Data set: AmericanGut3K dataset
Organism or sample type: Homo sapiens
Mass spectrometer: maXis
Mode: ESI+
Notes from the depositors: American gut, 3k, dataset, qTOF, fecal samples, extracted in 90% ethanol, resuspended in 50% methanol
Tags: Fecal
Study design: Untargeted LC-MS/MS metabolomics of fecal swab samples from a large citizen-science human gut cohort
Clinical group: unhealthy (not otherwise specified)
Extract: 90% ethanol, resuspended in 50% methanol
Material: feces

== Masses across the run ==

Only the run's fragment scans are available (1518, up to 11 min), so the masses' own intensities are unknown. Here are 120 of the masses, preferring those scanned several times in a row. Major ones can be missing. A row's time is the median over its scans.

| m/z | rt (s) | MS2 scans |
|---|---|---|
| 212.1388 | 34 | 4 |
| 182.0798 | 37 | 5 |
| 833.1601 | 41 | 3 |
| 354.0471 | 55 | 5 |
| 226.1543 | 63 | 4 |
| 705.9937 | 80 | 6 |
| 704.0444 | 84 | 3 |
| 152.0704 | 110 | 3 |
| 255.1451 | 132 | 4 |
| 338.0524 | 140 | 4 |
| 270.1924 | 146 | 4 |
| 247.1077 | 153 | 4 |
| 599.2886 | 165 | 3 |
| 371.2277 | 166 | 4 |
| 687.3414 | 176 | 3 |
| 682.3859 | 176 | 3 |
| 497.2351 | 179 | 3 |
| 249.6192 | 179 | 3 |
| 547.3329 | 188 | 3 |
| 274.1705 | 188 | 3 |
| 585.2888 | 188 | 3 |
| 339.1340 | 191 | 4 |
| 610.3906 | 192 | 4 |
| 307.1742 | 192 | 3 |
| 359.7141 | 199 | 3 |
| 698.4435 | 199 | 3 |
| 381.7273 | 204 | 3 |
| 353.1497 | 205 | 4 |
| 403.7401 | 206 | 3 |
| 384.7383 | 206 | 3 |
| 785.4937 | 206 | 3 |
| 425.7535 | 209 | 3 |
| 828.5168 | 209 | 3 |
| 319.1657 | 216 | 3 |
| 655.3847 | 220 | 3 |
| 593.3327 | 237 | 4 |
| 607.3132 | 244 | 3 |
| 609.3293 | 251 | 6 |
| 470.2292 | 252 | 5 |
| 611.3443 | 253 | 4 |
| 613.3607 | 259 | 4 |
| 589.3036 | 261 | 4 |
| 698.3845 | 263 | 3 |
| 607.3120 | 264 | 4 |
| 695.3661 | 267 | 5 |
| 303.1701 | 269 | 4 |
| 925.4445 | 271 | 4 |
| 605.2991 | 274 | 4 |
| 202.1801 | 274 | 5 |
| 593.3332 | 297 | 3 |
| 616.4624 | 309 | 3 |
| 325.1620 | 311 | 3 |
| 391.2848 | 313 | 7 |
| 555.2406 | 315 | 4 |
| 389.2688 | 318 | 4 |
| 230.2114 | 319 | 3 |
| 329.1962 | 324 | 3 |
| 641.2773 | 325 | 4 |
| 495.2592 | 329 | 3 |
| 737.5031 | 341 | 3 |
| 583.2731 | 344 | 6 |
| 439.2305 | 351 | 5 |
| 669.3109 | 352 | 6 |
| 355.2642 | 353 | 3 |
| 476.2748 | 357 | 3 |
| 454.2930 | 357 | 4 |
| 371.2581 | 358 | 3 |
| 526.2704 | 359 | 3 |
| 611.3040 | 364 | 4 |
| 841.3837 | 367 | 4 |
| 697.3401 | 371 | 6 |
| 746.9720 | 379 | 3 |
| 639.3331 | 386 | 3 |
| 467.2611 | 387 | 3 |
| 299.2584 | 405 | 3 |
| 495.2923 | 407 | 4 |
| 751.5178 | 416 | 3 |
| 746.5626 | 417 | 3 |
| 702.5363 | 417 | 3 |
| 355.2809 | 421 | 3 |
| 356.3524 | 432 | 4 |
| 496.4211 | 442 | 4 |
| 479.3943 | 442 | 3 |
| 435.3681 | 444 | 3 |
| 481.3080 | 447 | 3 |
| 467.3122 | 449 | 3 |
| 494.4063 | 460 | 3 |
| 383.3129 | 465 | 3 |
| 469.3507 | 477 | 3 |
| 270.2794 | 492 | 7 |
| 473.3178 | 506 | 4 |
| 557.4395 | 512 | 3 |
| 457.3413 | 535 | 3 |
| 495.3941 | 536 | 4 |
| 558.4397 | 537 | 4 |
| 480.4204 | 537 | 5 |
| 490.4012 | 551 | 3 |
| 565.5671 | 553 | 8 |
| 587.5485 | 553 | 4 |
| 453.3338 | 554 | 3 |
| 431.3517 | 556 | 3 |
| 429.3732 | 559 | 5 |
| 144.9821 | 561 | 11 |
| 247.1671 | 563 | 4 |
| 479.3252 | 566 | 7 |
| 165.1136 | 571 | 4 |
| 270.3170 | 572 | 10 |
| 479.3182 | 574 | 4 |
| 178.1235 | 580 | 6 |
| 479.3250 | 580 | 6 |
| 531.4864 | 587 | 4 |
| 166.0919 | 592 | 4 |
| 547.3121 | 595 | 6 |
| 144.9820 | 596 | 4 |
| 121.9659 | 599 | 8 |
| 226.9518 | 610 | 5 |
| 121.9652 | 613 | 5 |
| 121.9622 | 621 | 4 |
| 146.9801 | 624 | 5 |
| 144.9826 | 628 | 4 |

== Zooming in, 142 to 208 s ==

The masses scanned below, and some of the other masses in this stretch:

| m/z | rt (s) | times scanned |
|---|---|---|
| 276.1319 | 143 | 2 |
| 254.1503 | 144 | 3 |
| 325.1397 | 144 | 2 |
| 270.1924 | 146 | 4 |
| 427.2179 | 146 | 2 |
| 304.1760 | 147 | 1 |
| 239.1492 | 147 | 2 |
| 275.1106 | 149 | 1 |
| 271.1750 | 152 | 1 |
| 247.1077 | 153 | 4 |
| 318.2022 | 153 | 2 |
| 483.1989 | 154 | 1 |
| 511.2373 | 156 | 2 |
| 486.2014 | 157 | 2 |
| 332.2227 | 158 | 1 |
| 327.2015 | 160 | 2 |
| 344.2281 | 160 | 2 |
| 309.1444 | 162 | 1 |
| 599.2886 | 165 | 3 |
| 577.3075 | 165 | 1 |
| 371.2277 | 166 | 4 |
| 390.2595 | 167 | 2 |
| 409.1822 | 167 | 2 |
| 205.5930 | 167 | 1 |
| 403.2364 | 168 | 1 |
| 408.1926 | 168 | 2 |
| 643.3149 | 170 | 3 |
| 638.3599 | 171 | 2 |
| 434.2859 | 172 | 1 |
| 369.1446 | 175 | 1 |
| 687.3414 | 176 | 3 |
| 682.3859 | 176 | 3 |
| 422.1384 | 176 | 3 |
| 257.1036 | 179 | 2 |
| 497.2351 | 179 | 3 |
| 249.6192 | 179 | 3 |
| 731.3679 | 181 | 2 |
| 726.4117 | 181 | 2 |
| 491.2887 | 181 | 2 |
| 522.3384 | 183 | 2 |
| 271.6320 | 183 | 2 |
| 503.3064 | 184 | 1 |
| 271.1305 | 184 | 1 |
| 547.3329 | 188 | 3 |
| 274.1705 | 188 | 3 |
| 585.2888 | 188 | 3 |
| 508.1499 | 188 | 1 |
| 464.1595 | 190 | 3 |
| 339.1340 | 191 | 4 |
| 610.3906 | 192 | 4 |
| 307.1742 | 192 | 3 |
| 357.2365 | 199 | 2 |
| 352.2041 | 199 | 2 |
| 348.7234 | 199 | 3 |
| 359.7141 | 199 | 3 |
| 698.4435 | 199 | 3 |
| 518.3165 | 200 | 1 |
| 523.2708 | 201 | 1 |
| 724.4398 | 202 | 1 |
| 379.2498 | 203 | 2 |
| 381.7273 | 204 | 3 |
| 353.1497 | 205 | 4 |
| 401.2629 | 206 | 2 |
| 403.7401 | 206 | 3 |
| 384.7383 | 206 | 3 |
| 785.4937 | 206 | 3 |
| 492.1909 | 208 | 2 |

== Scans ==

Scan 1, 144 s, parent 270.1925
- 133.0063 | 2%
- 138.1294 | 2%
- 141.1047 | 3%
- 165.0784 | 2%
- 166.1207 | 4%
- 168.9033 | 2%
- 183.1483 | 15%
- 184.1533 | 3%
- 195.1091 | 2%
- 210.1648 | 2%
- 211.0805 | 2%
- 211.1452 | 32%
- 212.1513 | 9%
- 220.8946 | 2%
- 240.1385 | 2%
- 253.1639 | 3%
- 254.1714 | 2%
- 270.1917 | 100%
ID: Ion formula C12H24N5O2+; adduct and structure open. This scan alone may not settle the call.

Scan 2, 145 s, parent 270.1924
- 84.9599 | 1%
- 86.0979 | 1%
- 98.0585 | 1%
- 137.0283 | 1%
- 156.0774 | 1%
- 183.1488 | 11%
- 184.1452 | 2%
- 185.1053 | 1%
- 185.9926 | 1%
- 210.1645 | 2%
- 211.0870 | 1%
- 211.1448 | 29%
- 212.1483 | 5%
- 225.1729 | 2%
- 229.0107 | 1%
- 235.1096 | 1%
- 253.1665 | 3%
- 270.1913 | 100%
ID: Precursor loses NH3 to 253.1665. No formula scored well. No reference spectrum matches.

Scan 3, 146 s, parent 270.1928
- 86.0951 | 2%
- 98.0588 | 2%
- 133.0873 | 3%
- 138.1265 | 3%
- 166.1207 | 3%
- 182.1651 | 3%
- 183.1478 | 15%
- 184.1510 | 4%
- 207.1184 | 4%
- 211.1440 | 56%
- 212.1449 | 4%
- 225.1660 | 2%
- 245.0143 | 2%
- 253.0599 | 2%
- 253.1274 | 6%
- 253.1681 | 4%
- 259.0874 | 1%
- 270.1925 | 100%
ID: No formula scored well. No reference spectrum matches.

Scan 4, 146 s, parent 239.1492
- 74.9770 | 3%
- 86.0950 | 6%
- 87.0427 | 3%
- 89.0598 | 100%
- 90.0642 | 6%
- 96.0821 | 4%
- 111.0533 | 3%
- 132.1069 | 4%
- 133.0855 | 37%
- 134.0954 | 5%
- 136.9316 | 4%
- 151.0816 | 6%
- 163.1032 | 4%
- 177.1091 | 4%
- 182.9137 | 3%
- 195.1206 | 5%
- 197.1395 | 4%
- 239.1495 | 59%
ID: [M+H]+ of C10H22O6; a weak lead is pentaethylene glycol, OCCOCCOCCOCCOCCO or something close to it. Likely class: Organooxygen compounds.
Fragment ions: 239.1495 C10H23O6+ (precursor); 133.0855 C6H13O3+; 89.0598 C4H9O2+
Chance of each structure for C10H22O6 [M+H]+: 0.43 pentaethylene glycol, OCCOCCOCCOCCOCCO; 0.57 none of these

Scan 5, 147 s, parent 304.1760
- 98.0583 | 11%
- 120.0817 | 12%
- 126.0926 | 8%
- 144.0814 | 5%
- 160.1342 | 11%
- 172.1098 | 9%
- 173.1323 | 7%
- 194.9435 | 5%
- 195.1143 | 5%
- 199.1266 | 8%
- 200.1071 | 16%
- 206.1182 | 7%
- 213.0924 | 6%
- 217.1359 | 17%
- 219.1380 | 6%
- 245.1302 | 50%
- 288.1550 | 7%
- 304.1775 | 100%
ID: No formula scored well. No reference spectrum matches.

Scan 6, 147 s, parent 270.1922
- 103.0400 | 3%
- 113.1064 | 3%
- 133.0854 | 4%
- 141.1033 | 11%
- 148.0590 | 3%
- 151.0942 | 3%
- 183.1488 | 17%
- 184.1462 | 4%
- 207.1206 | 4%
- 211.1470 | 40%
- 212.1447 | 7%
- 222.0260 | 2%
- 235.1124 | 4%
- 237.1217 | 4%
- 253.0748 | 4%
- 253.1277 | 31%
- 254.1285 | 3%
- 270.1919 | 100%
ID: Tentative composition C12H24N5O2+. This scan alone may not settle the call.

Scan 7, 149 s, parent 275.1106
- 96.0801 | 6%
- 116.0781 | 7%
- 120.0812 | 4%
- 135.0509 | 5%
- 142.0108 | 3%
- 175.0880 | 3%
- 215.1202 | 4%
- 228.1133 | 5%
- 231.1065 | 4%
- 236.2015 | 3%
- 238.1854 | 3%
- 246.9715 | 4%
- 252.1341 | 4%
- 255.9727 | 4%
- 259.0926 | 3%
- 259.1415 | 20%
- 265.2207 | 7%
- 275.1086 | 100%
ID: Small ions: 120.0812 C8H10N+, 96.0801 C6H10N+. Commonly read as 120.0812 (phenylalanine immonium), though other structures fit. No formula scored well. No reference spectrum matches.

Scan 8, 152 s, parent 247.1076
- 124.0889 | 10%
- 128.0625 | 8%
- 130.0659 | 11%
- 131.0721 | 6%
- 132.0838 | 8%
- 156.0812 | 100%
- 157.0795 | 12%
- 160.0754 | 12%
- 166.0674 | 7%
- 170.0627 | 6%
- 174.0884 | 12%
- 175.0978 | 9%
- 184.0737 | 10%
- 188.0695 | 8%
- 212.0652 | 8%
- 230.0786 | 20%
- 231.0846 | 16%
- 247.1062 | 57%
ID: Ion formula C13H15N2O3+; adduct and structure open. This scan alone may not settle the call.
Fragment ions: 247.1062 C13H15N2O3+ (precursor); 188.0695 C11H10NO2+; 160.0754 C10H10NO+; 156.0812 C11H10N+

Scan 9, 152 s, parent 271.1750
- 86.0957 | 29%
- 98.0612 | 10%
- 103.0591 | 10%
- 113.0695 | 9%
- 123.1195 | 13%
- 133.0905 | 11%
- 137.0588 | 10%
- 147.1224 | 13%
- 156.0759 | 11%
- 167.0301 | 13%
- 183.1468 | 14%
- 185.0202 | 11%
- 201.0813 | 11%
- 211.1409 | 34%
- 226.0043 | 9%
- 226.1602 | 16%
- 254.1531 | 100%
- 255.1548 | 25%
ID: Small ions: 156.0759 C6H10N3O2+, 86.0957 C5H12N+. Commonly read as 86.0957 (leucine or isoleucine immonium), though other structures fit. No formula scored well. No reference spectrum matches.

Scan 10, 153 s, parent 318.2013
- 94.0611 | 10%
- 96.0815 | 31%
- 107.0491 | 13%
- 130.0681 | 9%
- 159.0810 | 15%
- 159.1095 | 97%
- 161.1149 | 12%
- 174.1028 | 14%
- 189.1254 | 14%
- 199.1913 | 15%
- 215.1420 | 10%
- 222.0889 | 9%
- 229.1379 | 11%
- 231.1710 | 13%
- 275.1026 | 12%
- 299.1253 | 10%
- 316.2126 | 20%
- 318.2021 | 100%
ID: Tentative composition C14H28N3O5+. This scan alone may not settle the call.

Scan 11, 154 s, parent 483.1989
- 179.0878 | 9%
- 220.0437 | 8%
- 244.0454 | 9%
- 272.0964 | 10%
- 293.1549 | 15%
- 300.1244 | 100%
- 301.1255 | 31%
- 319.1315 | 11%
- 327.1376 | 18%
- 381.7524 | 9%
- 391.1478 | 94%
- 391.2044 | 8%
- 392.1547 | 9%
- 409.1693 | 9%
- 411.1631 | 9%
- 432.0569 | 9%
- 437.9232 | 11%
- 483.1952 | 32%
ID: No formula scored well. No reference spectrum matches.

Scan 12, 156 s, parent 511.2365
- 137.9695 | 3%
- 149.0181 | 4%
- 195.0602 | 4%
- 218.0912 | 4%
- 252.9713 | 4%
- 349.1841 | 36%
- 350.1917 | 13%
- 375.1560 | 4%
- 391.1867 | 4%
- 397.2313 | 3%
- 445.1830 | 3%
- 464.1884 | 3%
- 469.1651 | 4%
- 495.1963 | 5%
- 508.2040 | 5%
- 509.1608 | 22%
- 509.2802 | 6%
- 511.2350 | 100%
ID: Tentative composition C20H40NaO13+. Another ion of the same compound would help confirm this.

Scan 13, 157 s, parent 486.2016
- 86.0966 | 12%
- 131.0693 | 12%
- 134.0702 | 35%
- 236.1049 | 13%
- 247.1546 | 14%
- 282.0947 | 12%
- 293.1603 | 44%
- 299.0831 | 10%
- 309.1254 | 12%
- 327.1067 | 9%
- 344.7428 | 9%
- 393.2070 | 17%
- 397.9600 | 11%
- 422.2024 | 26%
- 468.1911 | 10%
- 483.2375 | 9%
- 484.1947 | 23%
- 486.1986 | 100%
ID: Precursor loses H2O to 468.1911. Small ions: 134.0702 C7H8N3+, 86.0966 C5H12N+. Commonly read as 86.0966 (leucine or isoleucine immonium), though other structures fit. No formula scored well. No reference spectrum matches.

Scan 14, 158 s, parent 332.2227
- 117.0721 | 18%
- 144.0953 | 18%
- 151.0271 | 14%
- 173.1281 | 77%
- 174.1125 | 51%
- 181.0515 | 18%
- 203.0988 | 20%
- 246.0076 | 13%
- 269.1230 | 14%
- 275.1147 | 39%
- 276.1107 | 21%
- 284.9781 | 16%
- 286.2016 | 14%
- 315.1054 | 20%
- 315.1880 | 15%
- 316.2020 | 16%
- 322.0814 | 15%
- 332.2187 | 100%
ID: No formula scored well. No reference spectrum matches.

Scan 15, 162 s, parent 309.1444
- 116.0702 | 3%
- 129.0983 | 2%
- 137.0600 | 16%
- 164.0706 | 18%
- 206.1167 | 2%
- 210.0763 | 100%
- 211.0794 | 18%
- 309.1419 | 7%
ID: Likely formula C15H20N2O5 ([M+H]+, ion C15H21N2O5+).
Fragment ions: 309.1419 C15H21N2O5+ (precursor); 210.0763 C10H12NO4+; 164.0706 C9H10NO2+; 137.0600 C8H9O2+

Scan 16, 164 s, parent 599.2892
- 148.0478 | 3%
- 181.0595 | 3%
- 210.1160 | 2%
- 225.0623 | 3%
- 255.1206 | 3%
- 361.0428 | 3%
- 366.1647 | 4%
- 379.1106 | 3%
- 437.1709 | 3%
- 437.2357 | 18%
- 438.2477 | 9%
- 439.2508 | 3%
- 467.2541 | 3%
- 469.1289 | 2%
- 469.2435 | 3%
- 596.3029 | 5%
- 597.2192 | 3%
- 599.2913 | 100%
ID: Ion formula C24H48NaO15+; adduct and structure open. Another ion of the same compound would help confirm this.

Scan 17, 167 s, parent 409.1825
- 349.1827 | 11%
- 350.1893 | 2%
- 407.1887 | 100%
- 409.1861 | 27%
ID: Tentative composition C16H34KO9+. Another ion of the same compound would help confirm this. Some main peaks are unassigned, so the spectrum may be mixed.

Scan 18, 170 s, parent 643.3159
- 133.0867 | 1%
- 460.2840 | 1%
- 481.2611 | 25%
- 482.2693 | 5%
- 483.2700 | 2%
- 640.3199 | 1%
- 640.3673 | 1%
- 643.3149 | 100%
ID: Likely formula C26H52O16 ([M+Na]+, ion C26H52NaO16+). This scan alone may not settle the call.
Fragment ions: 643.3149 C26H52NaO16+ (precursor); 481.2611 C20H42NaO11+; 133.0867 C6H13O3+
Chance of each structure for C26H52O16 [M+Na]+: 0.11 OCCOCCOCCOCCOCCOCCOCCOCCOCCOCCOC1OC(CO)C(O)C(O)C1O (in silico); 0.03 OCCOCCOCCOCCOCCOCCOCCOCCOCCOCCOCC1OC(O)C(O)C(O)C1O; 0.86 none of these

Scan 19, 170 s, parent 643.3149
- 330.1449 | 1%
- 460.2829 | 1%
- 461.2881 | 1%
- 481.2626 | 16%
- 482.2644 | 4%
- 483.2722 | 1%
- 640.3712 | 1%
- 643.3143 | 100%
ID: Likely formula C26H52O16 ([M+Na]+, ion C26H52NaO16+). This scan alone may not settle the call.
Chance of each structure for C26H52O16 [M+Na]+: 0.11 OCCOCCOCCOCCOCCOCCOCCOCCOCCOCCOC1OC(CO)C(O)C(O)C1O (in silico); 0.03 OCCOCCOCCOCCOCCOCCOCCOCCOCCOCCOCC1OC(O)C(O)C(O)C1O; 0.86 none of these

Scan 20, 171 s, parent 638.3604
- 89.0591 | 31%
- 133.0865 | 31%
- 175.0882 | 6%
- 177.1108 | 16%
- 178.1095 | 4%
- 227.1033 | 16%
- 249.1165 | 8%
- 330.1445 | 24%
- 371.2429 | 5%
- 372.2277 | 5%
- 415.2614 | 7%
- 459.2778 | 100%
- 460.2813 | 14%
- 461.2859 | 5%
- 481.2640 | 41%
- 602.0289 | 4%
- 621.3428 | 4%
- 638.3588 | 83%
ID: Elutes with scan 18, and together they fit one molecule, C26H52O16, as [M+Na]+ there and [M+NH4]+ here. So this ion is probably C26H56NO16+.
Fragment ions: 638.3588 C26H56NO16+ (precursor); 459.2778 C20H43O11+; 330.1445 C19H22O5+•; 133.0865 C6H13O3+; 89.0591 C4H9O2+

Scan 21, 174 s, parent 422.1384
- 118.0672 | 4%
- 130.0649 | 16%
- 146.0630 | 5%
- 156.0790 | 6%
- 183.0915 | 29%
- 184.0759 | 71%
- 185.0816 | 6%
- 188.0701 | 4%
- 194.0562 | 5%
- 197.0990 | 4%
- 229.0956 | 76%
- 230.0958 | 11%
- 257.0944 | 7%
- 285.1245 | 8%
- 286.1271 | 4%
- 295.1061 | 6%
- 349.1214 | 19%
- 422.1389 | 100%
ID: Ranked ion formulas (unconfirmed): C19H24N3O6S+, score 0.85. If right, neutral C19H23N3O6S, [M+H]+. Assuming C19H24N3O6S+: fragments: 349.1214 C17H21N2O4S+, 295.1061 C17H15N2O3+, 257.0944 C11H17N2O3S+, 229.0956 C13H13N2O2+, 197.0990 C11H17OS+, 194.0562 C8H8N3O3+, 188.0701 C11H10NO2+, 183.0915 C12H11N2+, 146.0630 C6H12NOS+, 130.0649 C9H8N+, 118.0672 C5H12NS+. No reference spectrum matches.

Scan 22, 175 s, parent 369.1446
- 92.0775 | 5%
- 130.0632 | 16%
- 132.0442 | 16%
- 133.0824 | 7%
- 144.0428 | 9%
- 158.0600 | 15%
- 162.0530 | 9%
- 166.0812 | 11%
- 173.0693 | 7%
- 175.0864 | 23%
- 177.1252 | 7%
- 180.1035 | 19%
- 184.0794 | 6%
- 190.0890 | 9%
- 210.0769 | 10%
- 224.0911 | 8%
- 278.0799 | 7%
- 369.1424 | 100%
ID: Tentative composition C20H21N2O5+. This scan alone may not settle the call.

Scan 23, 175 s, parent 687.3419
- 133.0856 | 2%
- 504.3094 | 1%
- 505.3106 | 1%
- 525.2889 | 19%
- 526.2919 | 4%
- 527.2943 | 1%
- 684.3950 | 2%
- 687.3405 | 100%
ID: Likely formula C28H56O17 ([M+Na]+, ion C28H56NaO17+).
Fragment ions: 687.3405 C28H56NaO17+ (precursor); 133.0856 C6H13O3+
Chance of each structure for C28H56O17 [M+Na]+: 0.18 OCCOCCOCCOCCOCCOCCOCCOCCOCCOCCOCCOC1OC(CO)C(O)C(O)C1O (in silico); 0.82 none of these

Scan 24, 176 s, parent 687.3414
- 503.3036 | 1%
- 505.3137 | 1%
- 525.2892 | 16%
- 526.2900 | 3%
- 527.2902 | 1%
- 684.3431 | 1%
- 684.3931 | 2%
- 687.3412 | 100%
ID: Likely formula C28H56O17 ([M+Na]+, ion C28H56NaO17+).
Fragment ions: 687.3412 C28H56NaO17+ (precursor); 503.3036 C22H47O12+
Chance of each structure for C28H56O17 [M+Na]+: 0.18 OCCOCCOCCOCCOCCOCCOCCOCCOCCOCCOCCOC1OC(CO)C(O)C(O)C1O (in silico); 0.82 none of these

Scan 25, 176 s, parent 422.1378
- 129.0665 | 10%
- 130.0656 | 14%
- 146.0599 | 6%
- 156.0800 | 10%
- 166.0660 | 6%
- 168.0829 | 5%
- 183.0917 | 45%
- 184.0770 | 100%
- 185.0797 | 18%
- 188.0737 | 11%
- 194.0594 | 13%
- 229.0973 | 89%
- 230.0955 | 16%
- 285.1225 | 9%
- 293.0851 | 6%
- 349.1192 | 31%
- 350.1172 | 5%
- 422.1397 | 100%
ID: Small ions: 156.0800 C11H10N+, 130.0656 C9H8N+. No formula scored well. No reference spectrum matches.

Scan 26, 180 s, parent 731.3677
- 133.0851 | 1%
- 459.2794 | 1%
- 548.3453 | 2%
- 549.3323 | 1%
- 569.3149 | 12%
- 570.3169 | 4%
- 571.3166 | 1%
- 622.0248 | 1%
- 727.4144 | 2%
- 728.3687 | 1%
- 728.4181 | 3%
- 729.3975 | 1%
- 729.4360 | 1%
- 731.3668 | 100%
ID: Tentative composition C30H60NaO18+. Another ion of the same compound would help confirm this.
Fragment ions: 731.3668 C30H60NaO18+ (precursor); 459.2794 C20H43O11+; 133.0851 C6H13O3+

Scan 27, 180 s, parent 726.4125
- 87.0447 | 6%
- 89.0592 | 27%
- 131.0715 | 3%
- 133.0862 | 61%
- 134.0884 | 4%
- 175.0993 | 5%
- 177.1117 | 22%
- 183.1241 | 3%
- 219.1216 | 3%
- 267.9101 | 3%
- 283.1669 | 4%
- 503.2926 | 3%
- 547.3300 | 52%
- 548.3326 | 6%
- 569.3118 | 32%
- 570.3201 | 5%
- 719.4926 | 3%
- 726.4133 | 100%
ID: Likely formula C30H60O18 ([M+NH4]+, ion C30H64NO18+). Likely class: Organooxygen compounds.
Fragment ions: 726.4133 C30H64NO18+ (precursor); 547.3300 C24H51O13+; 283.1669 C19H23O2+; 219.1216 C10H19O5+; 133.0862 C6H13O3+; 89.0592 C4H9O2+; 87.0447 C4H7O2+
Chance of each structure for C30H60O18 [M+NH4]+: 0.22 OCCOCCOCCOCCOCCOCCOCCOCCOCCOCCOCCOCCOC1OC(CO)C(O)C(O)C1O (in silico); 0.78 none of these

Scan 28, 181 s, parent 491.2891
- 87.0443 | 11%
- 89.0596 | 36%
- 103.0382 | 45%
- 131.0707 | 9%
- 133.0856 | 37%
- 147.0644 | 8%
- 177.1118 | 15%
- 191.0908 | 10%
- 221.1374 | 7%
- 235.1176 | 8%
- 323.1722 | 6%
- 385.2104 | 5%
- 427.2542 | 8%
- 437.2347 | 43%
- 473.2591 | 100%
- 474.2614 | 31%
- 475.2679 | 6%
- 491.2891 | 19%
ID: Tentative composition C28H44O5P+. This spectrum alone may not be enough to confirm it.

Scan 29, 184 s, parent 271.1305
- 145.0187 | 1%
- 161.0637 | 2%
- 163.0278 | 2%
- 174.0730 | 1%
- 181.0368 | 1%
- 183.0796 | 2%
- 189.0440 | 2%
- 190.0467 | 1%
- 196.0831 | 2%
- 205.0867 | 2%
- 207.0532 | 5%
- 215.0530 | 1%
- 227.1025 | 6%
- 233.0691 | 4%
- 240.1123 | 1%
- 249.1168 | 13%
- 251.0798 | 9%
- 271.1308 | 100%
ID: Likely calcium adduct ion: CaC9H24N2O3Na+.

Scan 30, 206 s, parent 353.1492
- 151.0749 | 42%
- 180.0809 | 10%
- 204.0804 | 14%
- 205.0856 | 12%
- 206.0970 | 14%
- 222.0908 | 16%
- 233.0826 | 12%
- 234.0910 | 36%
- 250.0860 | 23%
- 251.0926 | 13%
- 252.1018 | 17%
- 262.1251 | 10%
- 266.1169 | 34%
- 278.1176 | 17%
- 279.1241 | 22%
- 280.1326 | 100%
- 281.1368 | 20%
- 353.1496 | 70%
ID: [M+H]+ of C20H20N2O4, probably CCOc1cc(C2NC(C(=O)O)Cc3c2[nH]c2ccccc32)ccc1O.
Fragment ions: 353.1496 C20H21N2O4+ (precursor); 280.1326 C18H18NO2+; 279.1241 C18H17NO2+•; 278.1176 C18H16NO2+; 266.1169 C17H16NO2+; 252.1018 C16H14NO2+; 251.0926 C16H13NO2+•; 250.0860 C16H12NO2+; 234.0910 C16H12NO+; 233.0826 C16H11NO+•; 222.0908 C15H12NO+; 206.0970 C15H12N+; 205.0856 C12H13O3+; 204.0804 C15H10N+; 180.0809 C13H10N+; 151.0749 C9H11O2+
Chance of each structure for C20H20N2O4 [M+H]+: 0.72 CCOc1cc(C2NC(C(=O)O)Cc3c2[nH]c2ccccc32)ccc1O; 0.06 CCOc1ccc(C2NC(C(=O)O)Cc3c2[nH]c2ccccc32)cc1O; 0.22 none of these

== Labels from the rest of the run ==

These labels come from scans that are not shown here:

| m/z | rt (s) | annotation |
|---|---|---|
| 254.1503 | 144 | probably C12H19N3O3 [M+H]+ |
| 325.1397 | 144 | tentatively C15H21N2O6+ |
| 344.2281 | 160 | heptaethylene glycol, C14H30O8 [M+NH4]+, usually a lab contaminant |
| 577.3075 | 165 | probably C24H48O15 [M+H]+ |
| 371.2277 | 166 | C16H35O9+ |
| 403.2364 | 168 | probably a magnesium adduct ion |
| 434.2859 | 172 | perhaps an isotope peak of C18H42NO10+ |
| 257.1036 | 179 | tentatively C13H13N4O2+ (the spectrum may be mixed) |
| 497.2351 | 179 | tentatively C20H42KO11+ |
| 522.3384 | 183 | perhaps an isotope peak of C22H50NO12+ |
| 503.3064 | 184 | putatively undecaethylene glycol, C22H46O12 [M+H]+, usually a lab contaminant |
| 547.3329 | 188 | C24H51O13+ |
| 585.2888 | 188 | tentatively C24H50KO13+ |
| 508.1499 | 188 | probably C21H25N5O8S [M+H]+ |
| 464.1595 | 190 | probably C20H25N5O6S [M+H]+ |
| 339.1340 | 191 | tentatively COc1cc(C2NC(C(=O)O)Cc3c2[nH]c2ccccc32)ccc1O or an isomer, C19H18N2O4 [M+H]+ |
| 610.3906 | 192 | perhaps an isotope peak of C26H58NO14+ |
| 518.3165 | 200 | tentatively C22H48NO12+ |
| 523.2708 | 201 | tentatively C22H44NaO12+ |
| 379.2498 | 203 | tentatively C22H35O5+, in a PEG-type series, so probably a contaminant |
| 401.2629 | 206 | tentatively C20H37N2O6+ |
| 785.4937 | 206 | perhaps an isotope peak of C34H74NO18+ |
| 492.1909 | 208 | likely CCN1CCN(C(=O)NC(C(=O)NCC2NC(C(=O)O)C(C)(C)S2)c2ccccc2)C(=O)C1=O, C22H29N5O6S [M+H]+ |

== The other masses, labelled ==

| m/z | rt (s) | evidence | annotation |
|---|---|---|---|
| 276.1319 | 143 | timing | probably [M+Na]+ of the molecule that gives 254.1503 (C12H19N3O3) |
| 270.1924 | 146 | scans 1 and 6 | probably C12H24N5O2+ |
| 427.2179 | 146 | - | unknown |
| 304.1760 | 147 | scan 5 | unknown |
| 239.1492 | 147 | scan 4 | tentatively pentaethylene glycol or an isomer, C10H22O6 [M+H]+, usually a lab contaminant |
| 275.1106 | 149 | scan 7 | unknown |
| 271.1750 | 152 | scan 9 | unknown |
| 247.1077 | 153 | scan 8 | probably C13H15N2O3+ |
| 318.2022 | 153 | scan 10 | tentatively C14H28N3O5+ |
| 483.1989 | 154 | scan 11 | unknown |
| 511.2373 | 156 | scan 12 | tentatively C20H40NaO13+, in a PEG-type series, so probably a contaminant |
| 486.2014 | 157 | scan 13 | unknown |
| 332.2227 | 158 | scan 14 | unknown |
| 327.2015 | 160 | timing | probably [M+H]+ of the molecule that gives 344.2281 (heptaethylene glycol), usually a lab contaminant |
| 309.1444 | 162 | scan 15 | probably C15H20N2O5 [M+H]+ |
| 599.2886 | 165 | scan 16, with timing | probably [M+Na]+ of the molecule that gives 577.3075 (C24H48O15) |
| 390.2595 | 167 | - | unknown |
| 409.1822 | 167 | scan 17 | tentatively C16H34KO9+ (the spectrum may be mixed) |
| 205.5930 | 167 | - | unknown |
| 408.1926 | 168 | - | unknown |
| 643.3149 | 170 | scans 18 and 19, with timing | probably [M+Na]+ of the molecule that gives 638.3599 (C26H52O16) |
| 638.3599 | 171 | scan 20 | probably C26H52O16 [M+NH4]+ |
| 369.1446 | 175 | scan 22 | tentatively C20H21N2O5+ |
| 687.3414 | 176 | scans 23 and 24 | probably C28H56O17 [M+Na]+, in a PEG-type series, so probably a contaminant |
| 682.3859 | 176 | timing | probably [M+NH4]+ of the molecule that gives 687.3414 (C28H56O17), in a PEG-type series, so probably a contaminant |
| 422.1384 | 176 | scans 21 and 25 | unknown |
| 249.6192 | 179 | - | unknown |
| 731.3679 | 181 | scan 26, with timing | probably [M+Na]+ of the molecule that gives 726.4117 (C30H60O18) |
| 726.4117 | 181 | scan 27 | probably C30H60O18 [M+NH4]+ |
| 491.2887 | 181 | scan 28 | tentatively C28H44O5P+ |
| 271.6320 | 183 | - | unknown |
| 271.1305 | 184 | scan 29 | probably a calcium adduct ion |
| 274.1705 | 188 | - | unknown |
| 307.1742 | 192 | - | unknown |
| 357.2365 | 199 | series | probably an ethoxylated polymer, in a series with steps of C2H4O |
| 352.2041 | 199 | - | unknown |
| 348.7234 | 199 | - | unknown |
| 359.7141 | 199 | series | probably an ethoxylated polymer, in a series with steps of C2H4O |
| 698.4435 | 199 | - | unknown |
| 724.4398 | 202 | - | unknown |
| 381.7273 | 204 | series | probably an ethoxylated polymer, in a series with steps of C2H4O |
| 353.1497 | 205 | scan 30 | likely CCOc1cc(C2NC(C(=O)O)Cc3c2[nH]c2ccccc32)ccc1O, C20H20N2O4 [M+H]+ |
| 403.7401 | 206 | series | probably an ethoxylated polymer, in a series with steps of C2H4O |
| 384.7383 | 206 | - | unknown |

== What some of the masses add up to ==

- At 144 s, 2 masses probably come from one molecule, C12H19N3O3: 254.1503 [M+H]+ and 276.1319 [M+Na]+.
- At 160 s, 2 masses probably come from one molecule, heptaethylene glycol (C14H30O8), usually a lab contaminant: 344.2281 [M+NH4]+ and 327.2015 [M+H]+.
- At 165 s, 2 masses probably come from one molecule, C24H48O15: 577.3075 [M+H]+ and 599.2886 [M+Na]+.
- At 171 s, 2 masses probably come from one molecule, C26H52O16: 638.3599 [M+NH4]+ and 643.3149 [M+Na]+.
- At 176 s, 2 masses probably come from one molecule, C28H56O17, in a PEG-type series, so probably a contaminant: 687.3414 [M+Na]+ and 682.3859 [M+NH4]+.
- At 181 s, 2 masses probably come from one molecule, C30H60O18: 726.4117 [M+NH4]+ and 731.3679 [M+Na]+.